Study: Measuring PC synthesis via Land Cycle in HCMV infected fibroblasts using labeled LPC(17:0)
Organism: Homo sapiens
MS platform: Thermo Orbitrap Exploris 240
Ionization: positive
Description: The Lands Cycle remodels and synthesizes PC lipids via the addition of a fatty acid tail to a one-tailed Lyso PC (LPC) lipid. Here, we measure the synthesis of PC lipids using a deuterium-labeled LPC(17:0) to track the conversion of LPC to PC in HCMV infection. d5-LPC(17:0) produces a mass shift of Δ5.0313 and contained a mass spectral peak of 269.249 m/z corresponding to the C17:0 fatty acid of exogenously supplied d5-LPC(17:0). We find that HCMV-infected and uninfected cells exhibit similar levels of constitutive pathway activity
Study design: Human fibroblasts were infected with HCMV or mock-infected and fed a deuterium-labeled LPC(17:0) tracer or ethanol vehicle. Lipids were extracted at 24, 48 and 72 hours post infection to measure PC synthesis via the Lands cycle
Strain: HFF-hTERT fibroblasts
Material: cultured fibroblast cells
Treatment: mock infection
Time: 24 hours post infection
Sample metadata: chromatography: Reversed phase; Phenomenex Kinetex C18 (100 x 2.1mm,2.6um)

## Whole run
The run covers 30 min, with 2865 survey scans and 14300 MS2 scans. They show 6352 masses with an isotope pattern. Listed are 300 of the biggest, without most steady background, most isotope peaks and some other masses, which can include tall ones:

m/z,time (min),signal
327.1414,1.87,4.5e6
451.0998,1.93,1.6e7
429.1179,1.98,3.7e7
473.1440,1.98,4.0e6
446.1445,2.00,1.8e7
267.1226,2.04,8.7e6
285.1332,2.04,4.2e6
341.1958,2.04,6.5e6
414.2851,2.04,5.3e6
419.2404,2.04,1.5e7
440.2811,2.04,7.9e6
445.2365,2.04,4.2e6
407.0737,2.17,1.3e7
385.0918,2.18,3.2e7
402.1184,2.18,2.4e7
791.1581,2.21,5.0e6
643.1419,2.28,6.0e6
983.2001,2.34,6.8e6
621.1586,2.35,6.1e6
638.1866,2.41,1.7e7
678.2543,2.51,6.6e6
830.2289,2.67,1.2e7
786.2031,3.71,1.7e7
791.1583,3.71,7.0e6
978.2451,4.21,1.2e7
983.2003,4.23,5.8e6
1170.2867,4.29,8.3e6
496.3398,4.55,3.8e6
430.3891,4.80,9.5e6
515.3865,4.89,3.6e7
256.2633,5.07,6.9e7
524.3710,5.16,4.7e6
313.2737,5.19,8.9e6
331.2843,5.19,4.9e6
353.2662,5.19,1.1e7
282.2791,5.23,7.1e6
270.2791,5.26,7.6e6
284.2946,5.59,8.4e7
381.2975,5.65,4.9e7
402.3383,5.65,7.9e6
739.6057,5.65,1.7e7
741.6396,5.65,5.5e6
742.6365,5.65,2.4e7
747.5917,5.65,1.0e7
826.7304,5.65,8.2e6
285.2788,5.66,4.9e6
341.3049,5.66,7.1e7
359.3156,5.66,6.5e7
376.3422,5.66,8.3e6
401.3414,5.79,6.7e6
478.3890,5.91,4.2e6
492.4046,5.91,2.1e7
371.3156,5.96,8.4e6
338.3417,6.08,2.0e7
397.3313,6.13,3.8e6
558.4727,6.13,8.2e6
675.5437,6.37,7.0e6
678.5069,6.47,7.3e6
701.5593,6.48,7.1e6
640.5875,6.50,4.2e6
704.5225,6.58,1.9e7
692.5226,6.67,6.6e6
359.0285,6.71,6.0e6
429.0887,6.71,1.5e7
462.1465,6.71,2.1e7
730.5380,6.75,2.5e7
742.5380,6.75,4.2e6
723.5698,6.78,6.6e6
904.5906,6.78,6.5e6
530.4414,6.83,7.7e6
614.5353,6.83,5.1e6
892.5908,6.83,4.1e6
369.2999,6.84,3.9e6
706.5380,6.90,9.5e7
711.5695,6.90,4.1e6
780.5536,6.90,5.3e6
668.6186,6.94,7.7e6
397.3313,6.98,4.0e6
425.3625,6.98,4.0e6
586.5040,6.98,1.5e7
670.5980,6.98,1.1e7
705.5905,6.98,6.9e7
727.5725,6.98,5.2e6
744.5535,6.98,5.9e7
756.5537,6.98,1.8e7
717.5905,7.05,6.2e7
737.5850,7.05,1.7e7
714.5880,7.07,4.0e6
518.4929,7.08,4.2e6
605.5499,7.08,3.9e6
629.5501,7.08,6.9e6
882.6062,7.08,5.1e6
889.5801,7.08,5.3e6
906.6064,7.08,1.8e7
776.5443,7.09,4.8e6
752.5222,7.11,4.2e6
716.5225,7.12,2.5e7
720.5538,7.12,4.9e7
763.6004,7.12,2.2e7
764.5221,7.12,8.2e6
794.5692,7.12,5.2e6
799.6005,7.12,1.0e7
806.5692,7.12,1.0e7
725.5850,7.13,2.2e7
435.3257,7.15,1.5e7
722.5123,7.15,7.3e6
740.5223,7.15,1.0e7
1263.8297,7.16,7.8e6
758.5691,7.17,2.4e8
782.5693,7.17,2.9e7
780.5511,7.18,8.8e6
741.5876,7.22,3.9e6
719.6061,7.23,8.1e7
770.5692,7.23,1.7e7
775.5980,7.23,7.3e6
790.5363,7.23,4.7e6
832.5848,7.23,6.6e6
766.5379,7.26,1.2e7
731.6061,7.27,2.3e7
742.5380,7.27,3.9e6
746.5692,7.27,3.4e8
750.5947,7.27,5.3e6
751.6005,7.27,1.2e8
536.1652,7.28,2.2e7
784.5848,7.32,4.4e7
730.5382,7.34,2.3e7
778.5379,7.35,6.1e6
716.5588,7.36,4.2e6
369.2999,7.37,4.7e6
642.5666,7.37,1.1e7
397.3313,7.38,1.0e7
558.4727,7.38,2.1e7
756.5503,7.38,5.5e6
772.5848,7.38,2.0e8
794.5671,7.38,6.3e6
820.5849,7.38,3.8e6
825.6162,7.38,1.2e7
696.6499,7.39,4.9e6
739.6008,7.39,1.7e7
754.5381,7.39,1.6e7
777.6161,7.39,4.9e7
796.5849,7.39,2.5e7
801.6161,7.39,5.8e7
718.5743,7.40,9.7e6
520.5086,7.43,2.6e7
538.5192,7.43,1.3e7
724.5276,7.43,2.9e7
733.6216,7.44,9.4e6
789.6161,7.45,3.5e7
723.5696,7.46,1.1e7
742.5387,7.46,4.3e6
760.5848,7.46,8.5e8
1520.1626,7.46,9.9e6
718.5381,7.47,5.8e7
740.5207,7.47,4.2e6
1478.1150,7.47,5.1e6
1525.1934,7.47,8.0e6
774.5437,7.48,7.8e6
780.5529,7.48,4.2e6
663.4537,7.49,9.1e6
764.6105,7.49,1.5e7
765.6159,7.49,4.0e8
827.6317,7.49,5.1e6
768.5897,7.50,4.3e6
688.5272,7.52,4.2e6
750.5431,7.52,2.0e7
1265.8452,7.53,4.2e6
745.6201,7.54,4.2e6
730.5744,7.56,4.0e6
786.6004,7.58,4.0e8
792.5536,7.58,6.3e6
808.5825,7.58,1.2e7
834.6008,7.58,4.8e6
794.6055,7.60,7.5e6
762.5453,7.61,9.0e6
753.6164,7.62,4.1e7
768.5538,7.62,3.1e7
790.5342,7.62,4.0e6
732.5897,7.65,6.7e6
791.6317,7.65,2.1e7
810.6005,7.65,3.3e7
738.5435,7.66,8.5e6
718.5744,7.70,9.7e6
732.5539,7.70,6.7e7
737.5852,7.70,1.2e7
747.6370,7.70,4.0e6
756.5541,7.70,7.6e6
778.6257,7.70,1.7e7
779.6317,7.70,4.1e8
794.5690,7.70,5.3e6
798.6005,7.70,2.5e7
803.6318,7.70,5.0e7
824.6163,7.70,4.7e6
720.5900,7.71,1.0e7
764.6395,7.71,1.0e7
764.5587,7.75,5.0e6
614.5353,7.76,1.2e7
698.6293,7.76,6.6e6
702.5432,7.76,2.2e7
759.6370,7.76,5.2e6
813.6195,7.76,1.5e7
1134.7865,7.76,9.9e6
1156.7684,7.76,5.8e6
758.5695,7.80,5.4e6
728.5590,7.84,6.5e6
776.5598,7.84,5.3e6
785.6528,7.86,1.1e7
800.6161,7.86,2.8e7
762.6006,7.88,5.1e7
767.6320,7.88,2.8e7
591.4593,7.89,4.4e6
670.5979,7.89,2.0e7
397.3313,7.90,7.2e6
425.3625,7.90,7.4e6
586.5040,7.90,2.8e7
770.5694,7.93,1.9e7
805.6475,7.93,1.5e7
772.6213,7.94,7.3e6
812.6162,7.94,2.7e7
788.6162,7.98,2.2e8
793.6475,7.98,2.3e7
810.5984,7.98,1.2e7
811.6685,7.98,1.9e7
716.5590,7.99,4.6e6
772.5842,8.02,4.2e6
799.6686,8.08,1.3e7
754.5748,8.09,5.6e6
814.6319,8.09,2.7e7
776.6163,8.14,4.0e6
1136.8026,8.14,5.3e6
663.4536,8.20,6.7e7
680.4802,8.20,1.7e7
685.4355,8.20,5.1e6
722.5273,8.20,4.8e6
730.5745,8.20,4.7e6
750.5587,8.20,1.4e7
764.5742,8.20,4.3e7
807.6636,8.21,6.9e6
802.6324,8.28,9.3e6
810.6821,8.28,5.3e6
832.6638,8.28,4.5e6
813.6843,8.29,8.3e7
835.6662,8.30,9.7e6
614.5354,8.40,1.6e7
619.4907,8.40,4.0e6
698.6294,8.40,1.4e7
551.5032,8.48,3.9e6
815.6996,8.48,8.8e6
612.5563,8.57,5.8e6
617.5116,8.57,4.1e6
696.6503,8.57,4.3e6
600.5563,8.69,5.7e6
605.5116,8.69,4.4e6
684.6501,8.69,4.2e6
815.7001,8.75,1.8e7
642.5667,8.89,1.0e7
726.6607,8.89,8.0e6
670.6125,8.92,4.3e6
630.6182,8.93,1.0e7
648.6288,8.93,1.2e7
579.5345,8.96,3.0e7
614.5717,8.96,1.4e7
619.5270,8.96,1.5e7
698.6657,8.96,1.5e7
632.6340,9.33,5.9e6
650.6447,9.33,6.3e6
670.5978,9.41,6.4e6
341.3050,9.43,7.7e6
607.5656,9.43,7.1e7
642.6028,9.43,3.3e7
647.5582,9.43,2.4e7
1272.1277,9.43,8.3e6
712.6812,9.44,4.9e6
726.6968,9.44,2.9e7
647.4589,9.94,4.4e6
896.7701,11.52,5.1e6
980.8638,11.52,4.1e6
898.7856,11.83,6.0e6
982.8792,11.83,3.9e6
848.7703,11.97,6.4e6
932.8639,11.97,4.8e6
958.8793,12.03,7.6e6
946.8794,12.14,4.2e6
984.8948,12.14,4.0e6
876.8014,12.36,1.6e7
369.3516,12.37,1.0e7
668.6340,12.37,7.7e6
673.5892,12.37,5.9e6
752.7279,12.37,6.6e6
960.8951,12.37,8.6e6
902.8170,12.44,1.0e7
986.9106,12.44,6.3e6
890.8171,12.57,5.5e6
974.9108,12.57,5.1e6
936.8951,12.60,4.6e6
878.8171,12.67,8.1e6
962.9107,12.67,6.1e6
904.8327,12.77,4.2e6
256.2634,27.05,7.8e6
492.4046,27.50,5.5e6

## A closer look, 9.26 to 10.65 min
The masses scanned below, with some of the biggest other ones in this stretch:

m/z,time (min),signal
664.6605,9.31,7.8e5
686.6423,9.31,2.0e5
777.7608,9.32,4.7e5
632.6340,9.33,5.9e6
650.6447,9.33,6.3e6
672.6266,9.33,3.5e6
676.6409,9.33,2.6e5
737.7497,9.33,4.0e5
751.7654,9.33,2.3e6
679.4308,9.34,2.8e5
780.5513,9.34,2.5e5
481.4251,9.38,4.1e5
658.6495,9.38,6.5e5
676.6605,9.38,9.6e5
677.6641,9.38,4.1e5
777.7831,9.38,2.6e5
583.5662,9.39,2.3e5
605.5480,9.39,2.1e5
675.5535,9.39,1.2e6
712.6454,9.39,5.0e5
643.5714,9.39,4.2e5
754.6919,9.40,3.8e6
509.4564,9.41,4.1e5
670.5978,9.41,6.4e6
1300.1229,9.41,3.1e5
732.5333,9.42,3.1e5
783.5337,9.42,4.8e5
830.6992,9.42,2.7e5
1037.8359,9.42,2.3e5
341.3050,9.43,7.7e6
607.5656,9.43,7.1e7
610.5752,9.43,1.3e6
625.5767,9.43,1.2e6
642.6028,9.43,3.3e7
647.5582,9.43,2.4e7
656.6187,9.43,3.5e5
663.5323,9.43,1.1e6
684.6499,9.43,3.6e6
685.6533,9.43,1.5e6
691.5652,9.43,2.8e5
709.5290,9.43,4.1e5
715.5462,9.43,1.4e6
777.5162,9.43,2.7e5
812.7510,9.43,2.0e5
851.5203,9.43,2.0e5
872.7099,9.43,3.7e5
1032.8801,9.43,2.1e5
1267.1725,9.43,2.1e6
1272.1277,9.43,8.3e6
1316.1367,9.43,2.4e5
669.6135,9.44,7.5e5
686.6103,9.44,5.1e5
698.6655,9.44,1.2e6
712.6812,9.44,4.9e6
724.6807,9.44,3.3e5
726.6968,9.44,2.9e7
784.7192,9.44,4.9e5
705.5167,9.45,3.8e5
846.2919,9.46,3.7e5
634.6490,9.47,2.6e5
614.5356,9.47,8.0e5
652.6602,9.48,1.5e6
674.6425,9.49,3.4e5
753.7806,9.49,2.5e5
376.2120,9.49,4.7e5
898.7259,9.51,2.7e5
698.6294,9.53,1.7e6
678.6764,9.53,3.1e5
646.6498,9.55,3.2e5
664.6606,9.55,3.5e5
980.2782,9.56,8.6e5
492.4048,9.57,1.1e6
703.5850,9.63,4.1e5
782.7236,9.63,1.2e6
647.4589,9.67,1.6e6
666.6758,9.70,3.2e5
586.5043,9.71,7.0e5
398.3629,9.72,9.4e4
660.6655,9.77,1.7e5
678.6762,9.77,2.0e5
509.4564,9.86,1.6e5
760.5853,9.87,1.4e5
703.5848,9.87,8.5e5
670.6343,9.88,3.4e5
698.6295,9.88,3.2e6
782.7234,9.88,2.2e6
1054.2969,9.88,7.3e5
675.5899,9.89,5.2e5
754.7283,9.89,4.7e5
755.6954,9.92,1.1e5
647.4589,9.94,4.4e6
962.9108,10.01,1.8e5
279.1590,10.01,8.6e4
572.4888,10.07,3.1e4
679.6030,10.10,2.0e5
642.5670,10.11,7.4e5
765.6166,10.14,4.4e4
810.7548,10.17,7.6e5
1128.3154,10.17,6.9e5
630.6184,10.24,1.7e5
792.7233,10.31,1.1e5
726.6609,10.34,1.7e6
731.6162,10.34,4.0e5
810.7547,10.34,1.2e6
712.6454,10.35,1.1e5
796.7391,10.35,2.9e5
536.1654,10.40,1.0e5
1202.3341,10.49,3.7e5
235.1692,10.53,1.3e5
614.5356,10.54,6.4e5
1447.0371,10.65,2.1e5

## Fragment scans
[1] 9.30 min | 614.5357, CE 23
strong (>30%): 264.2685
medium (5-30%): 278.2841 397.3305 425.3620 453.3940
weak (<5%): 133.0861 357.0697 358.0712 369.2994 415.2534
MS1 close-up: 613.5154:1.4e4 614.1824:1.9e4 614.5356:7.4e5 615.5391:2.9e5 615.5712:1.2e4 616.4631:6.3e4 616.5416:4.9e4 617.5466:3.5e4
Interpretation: Composition C36H72NO6+; not identified further. Estimated probability 0.93.
Fragment ions:
  453.3940: C28H53O4+
  425.3620: C26H49O4+
  397.3305: C24H45O4+
  278.2841: C19H36N+
  264.2685: C18H34N+

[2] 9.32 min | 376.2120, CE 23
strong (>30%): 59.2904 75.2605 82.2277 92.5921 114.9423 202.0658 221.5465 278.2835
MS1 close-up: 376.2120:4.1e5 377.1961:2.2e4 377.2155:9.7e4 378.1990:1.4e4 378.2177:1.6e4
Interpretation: Best ion formula, uncertain: C21H30NO5+. Some main peaks are unassigned, so the spectrum may be mixed.

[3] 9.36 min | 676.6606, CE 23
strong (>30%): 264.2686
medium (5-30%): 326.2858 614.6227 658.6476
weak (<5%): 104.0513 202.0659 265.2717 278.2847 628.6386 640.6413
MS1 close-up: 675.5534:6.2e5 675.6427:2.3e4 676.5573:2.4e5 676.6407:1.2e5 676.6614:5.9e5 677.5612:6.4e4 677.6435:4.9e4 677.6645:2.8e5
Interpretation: A weak lead: Cer 44:2;O2, C44H85NO3, [M+H]+. Estimated probability 0.65.
Fragment ions:
  658.6476: C44H84NO2+ (loss of H2O)
  614.6227: C42H80NO+ (loss of C2H6O2)
  264.2686: C18H34N+

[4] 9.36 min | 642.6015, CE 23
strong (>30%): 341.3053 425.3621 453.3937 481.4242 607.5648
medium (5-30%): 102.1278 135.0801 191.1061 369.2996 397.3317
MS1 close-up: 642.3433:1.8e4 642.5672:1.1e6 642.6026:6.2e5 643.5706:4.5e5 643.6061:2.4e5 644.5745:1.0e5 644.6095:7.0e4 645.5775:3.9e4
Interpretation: Composition C39H80NO5+; not identified further. Some main peaks are unassigned, so the spectrum may be mixed. The spectrum may be mixed.

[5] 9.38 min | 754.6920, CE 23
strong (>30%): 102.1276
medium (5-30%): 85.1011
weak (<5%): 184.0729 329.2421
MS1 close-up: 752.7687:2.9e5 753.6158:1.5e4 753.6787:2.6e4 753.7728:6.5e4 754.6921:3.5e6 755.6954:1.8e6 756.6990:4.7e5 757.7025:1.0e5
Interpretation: Composition C46H92NO6+; not identified further. Estimated probability 0.90.
Fragment ions:
  85.1011: C6H13+

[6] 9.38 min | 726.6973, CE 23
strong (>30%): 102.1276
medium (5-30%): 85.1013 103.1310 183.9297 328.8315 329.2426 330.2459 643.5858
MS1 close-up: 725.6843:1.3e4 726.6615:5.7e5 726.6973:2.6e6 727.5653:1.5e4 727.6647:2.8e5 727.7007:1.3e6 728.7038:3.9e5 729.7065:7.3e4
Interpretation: A weak lead: Cer 45:0;O4, C45H91NO5, [M+H]+. A better scan would help confirm this. Estimated probability 0.59.
Fragment ions:
  102.1276: C6H16N+
  85.1013: C6H13+

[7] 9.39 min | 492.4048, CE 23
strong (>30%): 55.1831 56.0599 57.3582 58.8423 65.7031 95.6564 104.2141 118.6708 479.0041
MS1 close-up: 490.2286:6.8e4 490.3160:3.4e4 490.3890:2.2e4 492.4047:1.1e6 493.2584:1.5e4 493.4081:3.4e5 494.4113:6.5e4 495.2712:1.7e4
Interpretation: Best ion formula, uncertain: C30H54NO4+. A better scan would help confirm this. Some main peaks are unassigned, so the spectrum may be mixed.

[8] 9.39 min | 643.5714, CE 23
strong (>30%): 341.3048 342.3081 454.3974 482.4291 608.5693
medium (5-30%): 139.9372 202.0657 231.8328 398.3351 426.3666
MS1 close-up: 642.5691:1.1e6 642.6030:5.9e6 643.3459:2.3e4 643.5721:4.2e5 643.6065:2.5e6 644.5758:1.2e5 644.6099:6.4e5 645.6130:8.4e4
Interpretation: Best ion formula, uncertain: C38H76NO6+. The selected precursor is its M+1 isotope peak. The spectrum may be mixed.

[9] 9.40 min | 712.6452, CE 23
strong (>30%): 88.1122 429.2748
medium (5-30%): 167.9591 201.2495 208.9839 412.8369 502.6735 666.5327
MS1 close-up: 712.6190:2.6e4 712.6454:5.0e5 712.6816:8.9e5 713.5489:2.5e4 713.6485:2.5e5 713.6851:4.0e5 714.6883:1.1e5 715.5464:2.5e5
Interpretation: Best ion formula, uncertain: C43H86NO6+. The spectrum may be mixed.

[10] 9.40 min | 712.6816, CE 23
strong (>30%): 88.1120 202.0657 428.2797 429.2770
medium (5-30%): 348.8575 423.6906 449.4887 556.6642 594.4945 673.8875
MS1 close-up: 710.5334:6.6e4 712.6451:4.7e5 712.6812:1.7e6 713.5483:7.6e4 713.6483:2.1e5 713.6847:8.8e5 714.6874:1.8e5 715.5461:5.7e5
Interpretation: Best ion formula, uncertain: C44H90NO5+.

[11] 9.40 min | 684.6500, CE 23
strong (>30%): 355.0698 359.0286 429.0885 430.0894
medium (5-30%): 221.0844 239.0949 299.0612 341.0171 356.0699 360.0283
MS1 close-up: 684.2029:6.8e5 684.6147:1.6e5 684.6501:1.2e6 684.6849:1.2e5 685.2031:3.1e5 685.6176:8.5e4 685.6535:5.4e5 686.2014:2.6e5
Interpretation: Best ion formula, uncertain: C42H86NO5+. The call may need more than this one scan. Some main peaks are unassigned, so the spectrum may be mixed. The spectrum may be mixed.

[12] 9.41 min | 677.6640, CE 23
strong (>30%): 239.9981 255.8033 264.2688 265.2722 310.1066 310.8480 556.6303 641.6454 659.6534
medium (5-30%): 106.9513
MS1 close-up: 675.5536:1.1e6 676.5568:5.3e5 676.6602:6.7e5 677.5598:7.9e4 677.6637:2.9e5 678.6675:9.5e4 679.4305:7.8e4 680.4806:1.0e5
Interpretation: Composition C44H86NO3+; not identified further. The selected precursor is its M+1 isotope peak.

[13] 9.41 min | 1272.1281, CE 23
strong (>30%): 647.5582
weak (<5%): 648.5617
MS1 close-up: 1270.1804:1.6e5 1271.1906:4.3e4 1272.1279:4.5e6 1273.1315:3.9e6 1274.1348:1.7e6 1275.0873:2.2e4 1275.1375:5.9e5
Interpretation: Appears at about the same time as scan 4, and the two masses fit one molecule, C39H76O5, as [M+NH4]+ there and [2M+Na]+ here. So this ion is probably C78H152NaO10+.

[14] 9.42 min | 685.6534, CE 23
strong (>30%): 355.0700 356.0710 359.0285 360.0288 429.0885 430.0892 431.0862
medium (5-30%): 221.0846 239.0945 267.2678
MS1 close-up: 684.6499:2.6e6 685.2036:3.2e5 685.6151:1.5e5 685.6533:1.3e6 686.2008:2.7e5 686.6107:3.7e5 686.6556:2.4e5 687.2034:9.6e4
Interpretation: Likely siloxane background ion. Estimated probability 0.95.

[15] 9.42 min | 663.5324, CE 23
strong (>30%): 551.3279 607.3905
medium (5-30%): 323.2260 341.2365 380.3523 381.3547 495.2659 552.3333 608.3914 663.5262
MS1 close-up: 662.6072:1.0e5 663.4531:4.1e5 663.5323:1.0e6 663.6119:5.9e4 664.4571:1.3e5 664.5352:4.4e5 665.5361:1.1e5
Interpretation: Comes out with scan 4, and together they fit one molecule, C39H76O5, as [M+NH4]+ there and [M+K]+ here. That would make the ion C39H76KO5+.

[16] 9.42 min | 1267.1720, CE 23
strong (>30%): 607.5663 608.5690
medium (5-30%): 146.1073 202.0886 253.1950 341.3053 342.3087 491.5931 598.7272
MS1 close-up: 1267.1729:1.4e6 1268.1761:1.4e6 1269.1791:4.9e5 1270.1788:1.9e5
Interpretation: Elutes with scan 4, and together they fit one molecule, C39H76O5, as [M+NH4]+ there and [2M+NH4]+ here. That would make the ion C78H156NO10+.

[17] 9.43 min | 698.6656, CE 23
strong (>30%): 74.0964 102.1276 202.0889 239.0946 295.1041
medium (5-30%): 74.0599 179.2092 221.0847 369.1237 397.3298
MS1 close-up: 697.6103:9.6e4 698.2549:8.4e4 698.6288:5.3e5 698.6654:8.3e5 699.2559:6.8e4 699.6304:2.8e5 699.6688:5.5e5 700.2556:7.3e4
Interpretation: Best ion formula, uncertain: C43H88NO5+. A better scan would help confirm this.

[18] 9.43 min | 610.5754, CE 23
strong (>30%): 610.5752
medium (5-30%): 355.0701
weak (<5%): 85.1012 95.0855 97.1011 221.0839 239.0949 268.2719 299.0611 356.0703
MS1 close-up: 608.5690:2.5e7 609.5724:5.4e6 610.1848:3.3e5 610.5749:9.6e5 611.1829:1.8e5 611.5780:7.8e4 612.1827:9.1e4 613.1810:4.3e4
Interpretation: Likely siloxane background ion. Estimated probability 0.95.

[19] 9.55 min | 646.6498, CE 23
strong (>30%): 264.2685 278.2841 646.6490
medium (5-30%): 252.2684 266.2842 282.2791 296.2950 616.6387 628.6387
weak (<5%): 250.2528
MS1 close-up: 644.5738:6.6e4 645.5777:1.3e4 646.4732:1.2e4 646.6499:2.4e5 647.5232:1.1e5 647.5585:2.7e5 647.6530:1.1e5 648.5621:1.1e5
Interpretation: Composition C43H84NO2+; not identified further. Estimated probability 0.99.
Fragment ions:
  646.6490: C43H84NO2+ precursor
  628.6387: C43H82NO+ (loss of H2O)
  616.6387: C42H82NO+ (loss of CH2O)
  296.2950: C19H38NO+
  282.2791: C18H36NO+
  278.2841: C19H36N+
  266.2842: C18H36N+
  264.2685: C18H34N+
  252.2684: C17H34N+

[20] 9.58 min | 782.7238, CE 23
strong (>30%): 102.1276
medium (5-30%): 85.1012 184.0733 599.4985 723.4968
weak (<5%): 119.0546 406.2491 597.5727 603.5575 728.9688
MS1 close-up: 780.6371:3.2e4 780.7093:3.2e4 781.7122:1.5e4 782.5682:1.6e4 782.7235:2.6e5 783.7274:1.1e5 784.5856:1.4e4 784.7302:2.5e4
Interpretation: Composition C48H96NO6+; not identified further. Estimated probability 0.95.
Fragment ions:
  85.1012: C6H13+

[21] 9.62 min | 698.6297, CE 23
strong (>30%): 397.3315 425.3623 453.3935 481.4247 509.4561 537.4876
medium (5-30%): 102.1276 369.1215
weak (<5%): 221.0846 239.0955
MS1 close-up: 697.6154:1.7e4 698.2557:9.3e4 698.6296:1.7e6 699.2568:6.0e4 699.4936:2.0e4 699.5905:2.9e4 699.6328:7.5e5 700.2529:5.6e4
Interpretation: Composition C42H84NO6+; not identified further. Estimated probability 0.99. Likely class: Glycerolipids.
Fragment ions:
  537.4876: C34H65O4+
  509.4561: C32H61O4+
  481.4247: C30H57O4+
  453.3935: C28H53O4+
  425.3623: C26H49O4+
  397.3315: C24H45O4+

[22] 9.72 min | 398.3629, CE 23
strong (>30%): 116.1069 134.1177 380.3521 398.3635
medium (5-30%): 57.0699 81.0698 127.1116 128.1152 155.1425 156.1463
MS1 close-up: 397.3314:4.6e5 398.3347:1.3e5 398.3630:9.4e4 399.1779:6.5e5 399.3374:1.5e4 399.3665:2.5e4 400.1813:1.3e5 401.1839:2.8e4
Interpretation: A weak lead: FA 18:1 amide of diisopropanolamine, C24H47NO3, [M+H]+. Estimated probability 0.54. The spectrum may be mixed.
Fragment ions:
  398.3635: C24H48NO3+ precursor
  380.3521: C24H46NO2+ (loss of H2O)
  155.1425: C10H19O+
  134.1177: C6H16NO2+
  127.1116: C8H15O+
  116.1069: C6H14NO+
  81.0698: C6H9+
  57.0699: C4H9+

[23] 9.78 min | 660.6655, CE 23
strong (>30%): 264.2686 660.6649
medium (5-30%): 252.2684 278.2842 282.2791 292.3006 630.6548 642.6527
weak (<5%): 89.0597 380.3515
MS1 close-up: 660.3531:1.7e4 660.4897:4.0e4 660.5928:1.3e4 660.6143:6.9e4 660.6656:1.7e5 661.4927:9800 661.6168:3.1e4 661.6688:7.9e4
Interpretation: Composition C44H86NO2+; not identified further. Estimated probability 1.00. Likely class: Sphingolipids.
Fragment ions:
  660.6649: C44H86NO2+ precursor
  642.6527: C44H84NO+ (loss of H2O)
  630.6548: C43H84NO+ (loss of CH2O)
  292.3006: C20H38N+
  282.2791: C18H36NO+
  278.2842: C19H36N+
  264.2686: C18H34N+
  252.2684: C17H34N+

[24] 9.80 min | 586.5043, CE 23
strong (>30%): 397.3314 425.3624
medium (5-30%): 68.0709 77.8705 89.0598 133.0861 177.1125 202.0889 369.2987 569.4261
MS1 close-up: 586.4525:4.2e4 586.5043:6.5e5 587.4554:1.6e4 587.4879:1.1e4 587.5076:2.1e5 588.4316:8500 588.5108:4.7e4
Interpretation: Best ion formula, uncertain: C34H68NO6+.
Fragment ions:
  425.3624: C26H49O4+
  397.3314: C24H45O4+
  369.2987: C22H41O4+

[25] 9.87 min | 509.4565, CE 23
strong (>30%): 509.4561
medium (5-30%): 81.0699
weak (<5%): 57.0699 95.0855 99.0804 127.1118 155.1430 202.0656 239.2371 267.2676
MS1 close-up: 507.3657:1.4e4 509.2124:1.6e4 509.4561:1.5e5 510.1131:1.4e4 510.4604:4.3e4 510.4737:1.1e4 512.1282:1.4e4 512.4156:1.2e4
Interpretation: Composition C32H61O4+; not identified further. Estimated probability 0.99. Likely class: Glycerolipids. May be an in-source fragment.
Fragment ions:
  509.4561: C32H61O4+ precursor
  267.2676: C18H35O+
  239.2371: C16H31O+
  155.1430: C10H19O+
  127.1118: C8H15O+
  99.0804: C6H11O+
  95.0855: C7H11+
  81.0699: C6H9+
  57.0699: C4H9+

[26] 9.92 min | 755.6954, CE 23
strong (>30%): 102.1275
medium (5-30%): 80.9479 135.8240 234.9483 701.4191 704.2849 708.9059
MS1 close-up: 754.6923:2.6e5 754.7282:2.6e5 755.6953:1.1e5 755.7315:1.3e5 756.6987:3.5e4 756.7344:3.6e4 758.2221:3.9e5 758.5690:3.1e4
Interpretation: Best ion formula, uncertain: C46H92NO6+. The selected precursor is its M+1 isotope peak. The spectrum may be mixed.

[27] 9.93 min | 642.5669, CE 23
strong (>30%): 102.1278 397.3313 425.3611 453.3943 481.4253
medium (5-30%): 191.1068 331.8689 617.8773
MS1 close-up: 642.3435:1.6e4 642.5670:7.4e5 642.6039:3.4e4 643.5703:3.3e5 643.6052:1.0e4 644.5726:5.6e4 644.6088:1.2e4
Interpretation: Composition C38H76NO6+; not identified further. Estimated probability 1.00.
Fragment ions:
  481.4253: C30H57O4+
  453.3943: C28H53O4+
  425.3611: C26H49O4+
  397.3313: C24H45O4+
  191.1068: C12H15O2+

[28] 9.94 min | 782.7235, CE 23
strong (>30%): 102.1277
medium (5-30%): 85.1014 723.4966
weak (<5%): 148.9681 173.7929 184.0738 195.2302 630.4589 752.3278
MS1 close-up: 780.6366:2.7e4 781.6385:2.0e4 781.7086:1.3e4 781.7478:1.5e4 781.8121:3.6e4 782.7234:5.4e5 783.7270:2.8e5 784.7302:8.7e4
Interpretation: Composition C48H96NO6+; not identified further. Estimated probability 0.95.
Fragment ions:
  85.1014: C6H13+

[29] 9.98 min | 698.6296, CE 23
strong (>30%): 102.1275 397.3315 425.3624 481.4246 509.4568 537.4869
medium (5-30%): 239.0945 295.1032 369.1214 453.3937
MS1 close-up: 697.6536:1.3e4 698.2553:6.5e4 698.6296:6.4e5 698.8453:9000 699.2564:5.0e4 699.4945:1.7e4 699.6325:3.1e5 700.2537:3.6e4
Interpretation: Composition C42H84NO6+; not identified further. Estimated probability 0.99. Likely class: Glycerolipids.
Fragment ions:
  537.4869: C34H65O4+
  509.4568: C32H61O4+
  481.4246: C30H57O4+
  453.3937: C28H53O4+
  425.3624: C26H49O4+
  397.3315: C24H45O4+

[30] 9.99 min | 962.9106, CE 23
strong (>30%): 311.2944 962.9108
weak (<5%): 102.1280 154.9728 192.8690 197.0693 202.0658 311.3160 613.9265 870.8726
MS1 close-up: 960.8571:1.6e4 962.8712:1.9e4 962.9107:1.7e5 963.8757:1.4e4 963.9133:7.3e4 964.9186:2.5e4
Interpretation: Best ion formula, uncertain: C61H120NO6+. Estimated probability 0.63.
Fragment ions:
  962.9108: C61H120NO6+ precursor
  311.2944: C20H39O2+

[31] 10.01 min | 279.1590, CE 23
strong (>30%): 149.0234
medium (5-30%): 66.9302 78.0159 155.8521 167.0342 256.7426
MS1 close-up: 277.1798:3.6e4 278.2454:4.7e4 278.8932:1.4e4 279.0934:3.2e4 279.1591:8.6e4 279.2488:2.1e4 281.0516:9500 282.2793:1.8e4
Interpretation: Likely formula C16H22O4 ([M+H]+, ion C16H23O4+). Estimated probability 0.96. Likely class: Benzene and substituted derivatives.
Fragment ions:
  167.0342: C8H7O4+
  149.0234: C8H5O3+

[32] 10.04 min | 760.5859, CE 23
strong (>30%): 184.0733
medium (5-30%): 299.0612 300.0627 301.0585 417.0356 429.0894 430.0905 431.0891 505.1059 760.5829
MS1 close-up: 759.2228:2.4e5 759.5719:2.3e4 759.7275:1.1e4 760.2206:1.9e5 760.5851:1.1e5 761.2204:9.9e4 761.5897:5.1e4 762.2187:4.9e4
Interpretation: Likely formula C42H82NO8P ([M+H]+, ion C42H83NO8P+). Estimated probability 0.93. Likely class: Glycerophospholipids.
Fragment ions:
  760.5829: C42H83NO8P+ precursor
  184.0733: C5H15NO4P+

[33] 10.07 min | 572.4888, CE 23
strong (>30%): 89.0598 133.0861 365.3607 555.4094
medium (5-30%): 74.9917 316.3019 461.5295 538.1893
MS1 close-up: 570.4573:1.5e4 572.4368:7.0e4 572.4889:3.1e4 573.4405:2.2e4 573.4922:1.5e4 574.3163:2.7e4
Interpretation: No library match. No confident formula. The spectrum may be mixed.

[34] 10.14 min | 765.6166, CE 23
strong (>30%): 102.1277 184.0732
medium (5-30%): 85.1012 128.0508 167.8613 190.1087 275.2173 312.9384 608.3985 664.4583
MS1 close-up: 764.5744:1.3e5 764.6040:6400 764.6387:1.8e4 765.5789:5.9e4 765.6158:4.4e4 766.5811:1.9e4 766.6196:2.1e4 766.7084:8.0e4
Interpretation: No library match. No confident formula. The spectrum may be mixed.

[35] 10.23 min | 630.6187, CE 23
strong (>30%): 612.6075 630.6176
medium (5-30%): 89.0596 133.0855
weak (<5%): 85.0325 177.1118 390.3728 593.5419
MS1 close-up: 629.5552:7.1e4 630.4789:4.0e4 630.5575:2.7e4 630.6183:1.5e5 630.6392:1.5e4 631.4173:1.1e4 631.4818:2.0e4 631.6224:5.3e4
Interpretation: Composition C42H80NO2+; not identified further. Estimated probability 0.99.
Fragment ions:
  630.6176: C42H80NO2+ precursor
  612.6075: C42H78NO+ (loss of H2O)
  390.3728: C26H48NO+

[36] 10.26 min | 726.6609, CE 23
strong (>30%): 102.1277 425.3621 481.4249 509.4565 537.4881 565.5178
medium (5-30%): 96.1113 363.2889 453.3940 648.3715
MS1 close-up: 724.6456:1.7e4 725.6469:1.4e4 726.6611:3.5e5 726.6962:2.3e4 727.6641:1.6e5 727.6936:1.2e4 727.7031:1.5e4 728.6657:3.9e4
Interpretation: Composition C44H88NO6+; not identified further. Estimated probability 0.99. Likely class: Glycerolipids.
Fragment ions:
  565.5178: C36H69O4+
  537.4881: C34H65O4+
  509.4565: C32H61O4+
  481.4249: C30H57O4+
  453.3940: C28H53O4+
  425.3621: C26H49O4+
  363.2889: C23H39O3+

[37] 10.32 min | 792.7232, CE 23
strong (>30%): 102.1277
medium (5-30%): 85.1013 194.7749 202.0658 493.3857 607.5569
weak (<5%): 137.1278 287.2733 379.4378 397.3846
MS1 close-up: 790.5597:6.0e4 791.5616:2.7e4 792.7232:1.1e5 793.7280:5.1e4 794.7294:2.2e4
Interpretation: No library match. No confident formula.

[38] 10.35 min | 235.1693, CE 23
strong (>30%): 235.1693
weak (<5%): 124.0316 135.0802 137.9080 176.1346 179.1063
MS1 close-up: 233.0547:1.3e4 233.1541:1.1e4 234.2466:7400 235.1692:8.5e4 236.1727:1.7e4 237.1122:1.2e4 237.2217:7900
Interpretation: Composition C15H23O2+; not identified further. Estimated probability 0.95.
Fragment ions:
  235.1693: C15H23O2+ precursor
  179.1063: C11H15O2+ (loss of C4H8)
  135.0802: C9H11O+

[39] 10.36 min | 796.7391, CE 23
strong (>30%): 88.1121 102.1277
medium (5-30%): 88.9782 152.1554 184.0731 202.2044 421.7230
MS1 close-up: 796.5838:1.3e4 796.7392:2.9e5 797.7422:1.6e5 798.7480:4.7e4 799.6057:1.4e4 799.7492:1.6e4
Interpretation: Composition C49H98NO6+; not identified further. Estimated probability 0.96.

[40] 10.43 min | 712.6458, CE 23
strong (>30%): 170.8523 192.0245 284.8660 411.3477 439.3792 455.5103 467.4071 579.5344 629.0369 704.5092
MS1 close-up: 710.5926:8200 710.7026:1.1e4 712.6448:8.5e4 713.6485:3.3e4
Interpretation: Level 3: TG 40:0 | C43H82O6 | [M+NH4]+.
Fragment ions:
  579.5344: C37H71O4+
  439.3792: C27H51O4+
  411.3477: C25H47O4+

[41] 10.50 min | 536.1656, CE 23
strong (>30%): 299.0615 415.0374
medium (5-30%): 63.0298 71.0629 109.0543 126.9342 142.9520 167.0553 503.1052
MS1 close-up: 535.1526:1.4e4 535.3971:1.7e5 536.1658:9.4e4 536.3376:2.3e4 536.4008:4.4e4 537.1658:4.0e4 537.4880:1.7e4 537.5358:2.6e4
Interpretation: Likely siloxane background ion. Estimated probability 0.95.

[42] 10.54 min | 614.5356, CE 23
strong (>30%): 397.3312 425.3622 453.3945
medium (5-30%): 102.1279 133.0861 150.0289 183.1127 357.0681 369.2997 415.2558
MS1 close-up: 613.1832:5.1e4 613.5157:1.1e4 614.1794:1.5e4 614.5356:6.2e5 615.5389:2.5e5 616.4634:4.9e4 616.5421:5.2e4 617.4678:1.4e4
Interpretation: Likely formula C36H68O6 ([M+NH4]+, ion C36H72NO6+). Estimated probability 0.97. Likely class: Glycerolipids.
Fragment ions:
  453.3945: C28H53O4+
  425.3622: C26H49O4+
  397.3312: C24H45O4+
  369.2997: C22H41O4+

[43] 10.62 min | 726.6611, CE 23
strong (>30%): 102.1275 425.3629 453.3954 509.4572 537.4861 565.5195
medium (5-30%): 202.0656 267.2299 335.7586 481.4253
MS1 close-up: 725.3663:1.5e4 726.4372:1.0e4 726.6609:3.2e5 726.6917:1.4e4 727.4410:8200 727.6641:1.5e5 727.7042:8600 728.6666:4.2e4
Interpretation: Composition C44H88NO6+; not identified further. Estimated probability 0.99.
Fragment ions:
  565.5195: C36H69O4+
  537.4861: C34H65O4+
  509.4572: C32H61O4+
  481.4253: C30H57O4+
  425.3629: C26H49O4+

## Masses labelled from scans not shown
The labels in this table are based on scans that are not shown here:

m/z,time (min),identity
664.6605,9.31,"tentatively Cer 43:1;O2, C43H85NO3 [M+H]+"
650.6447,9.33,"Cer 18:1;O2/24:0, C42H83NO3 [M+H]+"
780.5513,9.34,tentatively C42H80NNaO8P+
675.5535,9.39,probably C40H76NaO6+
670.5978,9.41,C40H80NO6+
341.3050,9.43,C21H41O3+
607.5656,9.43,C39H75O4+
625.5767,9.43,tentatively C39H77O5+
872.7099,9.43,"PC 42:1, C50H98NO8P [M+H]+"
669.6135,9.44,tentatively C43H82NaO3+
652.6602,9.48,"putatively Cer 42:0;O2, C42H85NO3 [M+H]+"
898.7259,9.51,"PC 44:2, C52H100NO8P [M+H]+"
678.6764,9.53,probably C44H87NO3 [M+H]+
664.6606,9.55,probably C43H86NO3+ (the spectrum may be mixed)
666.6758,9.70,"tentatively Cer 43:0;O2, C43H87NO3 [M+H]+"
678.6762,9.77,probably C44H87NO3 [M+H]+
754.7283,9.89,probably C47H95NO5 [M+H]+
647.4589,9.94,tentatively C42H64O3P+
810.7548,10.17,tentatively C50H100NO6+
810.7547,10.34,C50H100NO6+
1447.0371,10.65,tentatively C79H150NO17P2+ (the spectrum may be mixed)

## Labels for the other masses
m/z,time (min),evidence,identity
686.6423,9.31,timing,probably [M+Na]+ of the molecule that gives 664.6605 (tentatively Cer 43:1;O2)
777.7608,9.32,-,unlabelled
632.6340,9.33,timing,probably [M+H-H2O]+ of the molecule that gives 650.6447 (Cer 18:1;O2/24:0)
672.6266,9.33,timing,probably [M+Na]+ of the molecule that gives 650.6447 (Cer 18:1;O2/24:0)
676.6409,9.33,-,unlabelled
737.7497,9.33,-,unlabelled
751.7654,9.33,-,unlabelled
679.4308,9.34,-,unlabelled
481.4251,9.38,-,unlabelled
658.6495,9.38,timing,probably [M+H-H2O]+ of the molecule that gives 676.6605 (tentatively Cer 44:2;O2)
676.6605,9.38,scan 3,"tentatively Cer 44:2;O2, C44H85NO3 [M+H]+"
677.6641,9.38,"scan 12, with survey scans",probably an isotope peak of 676.6605
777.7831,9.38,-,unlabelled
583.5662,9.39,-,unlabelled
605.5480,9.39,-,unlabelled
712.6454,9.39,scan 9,tentatively C43H86NO6+ (the spectrum may be mixed)
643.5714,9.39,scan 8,perhaps an isotope peak of C38H76NO6+
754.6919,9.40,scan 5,C46H92NO6+
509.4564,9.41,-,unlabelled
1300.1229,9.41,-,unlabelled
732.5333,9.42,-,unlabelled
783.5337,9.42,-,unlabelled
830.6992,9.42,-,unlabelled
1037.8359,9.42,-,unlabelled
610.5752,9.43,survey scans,probably an isotope peak of 607.5656
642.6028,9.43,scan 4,"probably C39H80NO5+ (the spectrum may be mixed), which with 647.5582, 663.5323, 1272.1277 and 1267.1725 fits [M+NH4]+ of C39H76O5"
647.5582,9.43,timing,probably [M+Na]+ of the molecule that gives 642.6028 (C39H76O5)
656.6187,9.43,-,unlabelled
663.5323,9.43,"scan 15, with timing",probably [M+K]+ of the molecule that gives 642.6028 (C39H76O5)
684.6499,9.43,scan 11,tentatively C42H86NO5+ (the spectrum may be mixed)
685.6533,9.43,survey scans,probably an isotope peak of 684.6499
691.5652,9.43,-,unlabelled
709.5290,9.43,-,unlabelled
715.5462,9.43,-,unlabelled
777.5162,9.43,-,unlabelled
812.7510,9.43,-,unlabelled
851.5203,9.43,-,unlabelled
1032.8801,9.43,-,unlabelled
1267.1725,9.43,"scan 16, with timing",probably [2M+NH4]+ of the molecule that gives 642.6028 (C39H76O5)
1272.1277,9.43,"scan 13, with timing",probably [2M+Na]+ of the molecule that gives 642.6028 (C39H76O5)
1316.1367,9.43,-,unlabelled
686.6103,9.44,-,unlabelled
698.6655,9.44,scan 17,tentatively C43H88NO5+
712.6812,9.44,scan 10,tentatively C44H90NO5+
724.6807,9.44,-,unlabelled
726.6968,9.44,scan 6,"tentatively Cer 45:0;O4, C45H91NO5 [M+H]+"
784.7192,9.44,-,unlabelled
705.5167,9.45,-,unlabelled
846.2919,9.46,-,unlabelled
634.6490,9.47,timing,probably [M+H-H2O]+ of the molecule that gives 652.6602 (putatively Cer 42:0;O2)
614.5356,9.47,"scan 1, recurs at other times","C36H72NO6+ (perhaps background, or a peak's tail)"
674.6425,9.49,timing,probably [M+Na]+ of the molecule that gives 652.6602 (putatively Cer 42:0;O2)
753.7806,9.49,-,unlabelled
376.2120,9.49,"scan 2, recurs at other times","tentatively C21H30NO5+ (the spectrum may be mixed) (perhaps background, or a peak's tail)"
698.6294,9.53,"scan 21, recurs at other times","C42H84NO6+ (perhaps background, or a peak's tail)"
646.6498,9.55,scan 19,C43H84NO2+
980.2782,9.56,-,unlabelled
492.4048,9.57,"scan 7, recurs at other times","tentatively C30H54NO4+ (the spectrum may be mixed) (perhaps background, or a peak's tail)"
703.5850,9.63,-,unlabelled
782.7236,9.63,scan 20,C48H96NO6+
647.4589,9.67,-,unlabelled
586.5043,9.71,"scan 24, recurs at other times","tentatively C34H68NO6+ (perhaps background, or a peak's tail)"
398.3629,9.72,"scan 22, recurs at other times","tentatively FA 18:1 amide of diisopropanolamine, C24H47NO3 [M+H]+ (the spectrum may be mixed), usually a lab contaminant (perhaps background, or a peak's tail)"
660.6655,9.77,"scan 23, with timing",probably [M+H-H2O]+ of the molecule that gives 678.6762 (C44H87NO3)
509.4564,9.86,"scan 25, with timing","C32H61O4+, probably an in-source fragment of the molecule that gives 698.6295 (C42H84NO6+)"
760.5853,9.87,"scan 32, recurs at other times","probably C42H82NO8P [M+H]+ (perhaps background, or a peak's tail)"
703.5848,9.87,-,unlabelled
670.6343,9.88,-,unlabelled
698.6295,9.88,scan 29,C42H84NO6+
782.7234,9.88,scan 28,C48H96NO6+
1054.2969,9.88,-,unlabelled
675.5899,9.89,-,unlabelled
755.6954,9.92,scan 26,perhaps an isotope peak of C46H92NO6+
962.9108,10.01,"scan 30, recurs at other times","tentatively C61H120NO6+ (perhaps background, or a peak's tail)"
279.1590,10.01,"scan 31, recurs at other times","probably C16H22O4 [M+H]+ (perhaps background, or a peak's tail)"
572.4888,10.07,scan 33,unlabelled
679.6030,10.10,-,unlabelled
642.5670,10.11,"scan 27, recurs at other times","C38H76NO6+ (perhaps background, or a peak's tail)"
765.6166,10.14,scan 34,unlabelled
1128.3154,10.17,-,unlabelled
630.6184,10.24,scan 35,C42H80NO2+
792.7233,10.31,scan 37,unlabelled
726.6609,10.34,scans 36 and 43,C44H88NO6+
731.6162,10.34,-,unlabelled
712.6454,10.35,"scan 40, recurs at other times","TG 40:0, C43H82O6 [M+NH4]+ (perhaps background, or a peak's tail)"
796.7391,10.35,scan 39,C49H98NO6+
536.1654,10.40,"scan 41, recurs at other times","probably a siloxane background ion (perhaps background, or a peak's tail)"
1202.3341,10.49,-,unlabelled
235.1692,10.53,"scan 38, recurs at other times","C15H23O2+ (perhaps background, or a peak's tail)"
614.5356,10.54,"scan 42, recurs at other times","probably C36H68O6 [M+NH4]+ (perhaps background, or a peak's tail)"

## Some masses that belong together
- At 9.31 min, 2 masses probably come from one molecule, tentatively Cer 43:1;O2 (C43H85NO3): 664.6605 [M+H]+ and 686.6423 [M+Na]+.
- At 9.33 min, 3 masses probably come from one molecule, Cer 18:1;O2/24:0 (C42H83NO3): 650.6447 [M+H]+, 672.6266 [M+Na]+ and 632.6340 [M+H-H2O]+.
- At 9.38 min, 2 masses probably come from one molecule, tentatively Cer 44:2;O2 (C44H85NO3): 676.6605 [M+H]+ and 658.6495 [M+H-H2O]+.
- At 9.43 min, 5 masses probably come from one molecule, C39H76O5: 642.6028 [M+NH4]+, 647.5582 [M+Na]+, 663.5323 [M+K]+, 1272.1277 [2M+Na]+ and 1267.1725 [2M+NH4]+.
- At 9.48 min, 3 masses probably come from one molecule, putatively Cer 42:0;O2 (C42H85NO3): 652.6602 [M+H]+, 674.6425 [M+Na]+ and 634.6490 [M+H-H2O]+.
- At 9.77 min, 2 masses probably come from one molecule, C44H87NO3: 678.6762 [M+H]+ and 660.6655 [M+H-H2O]+.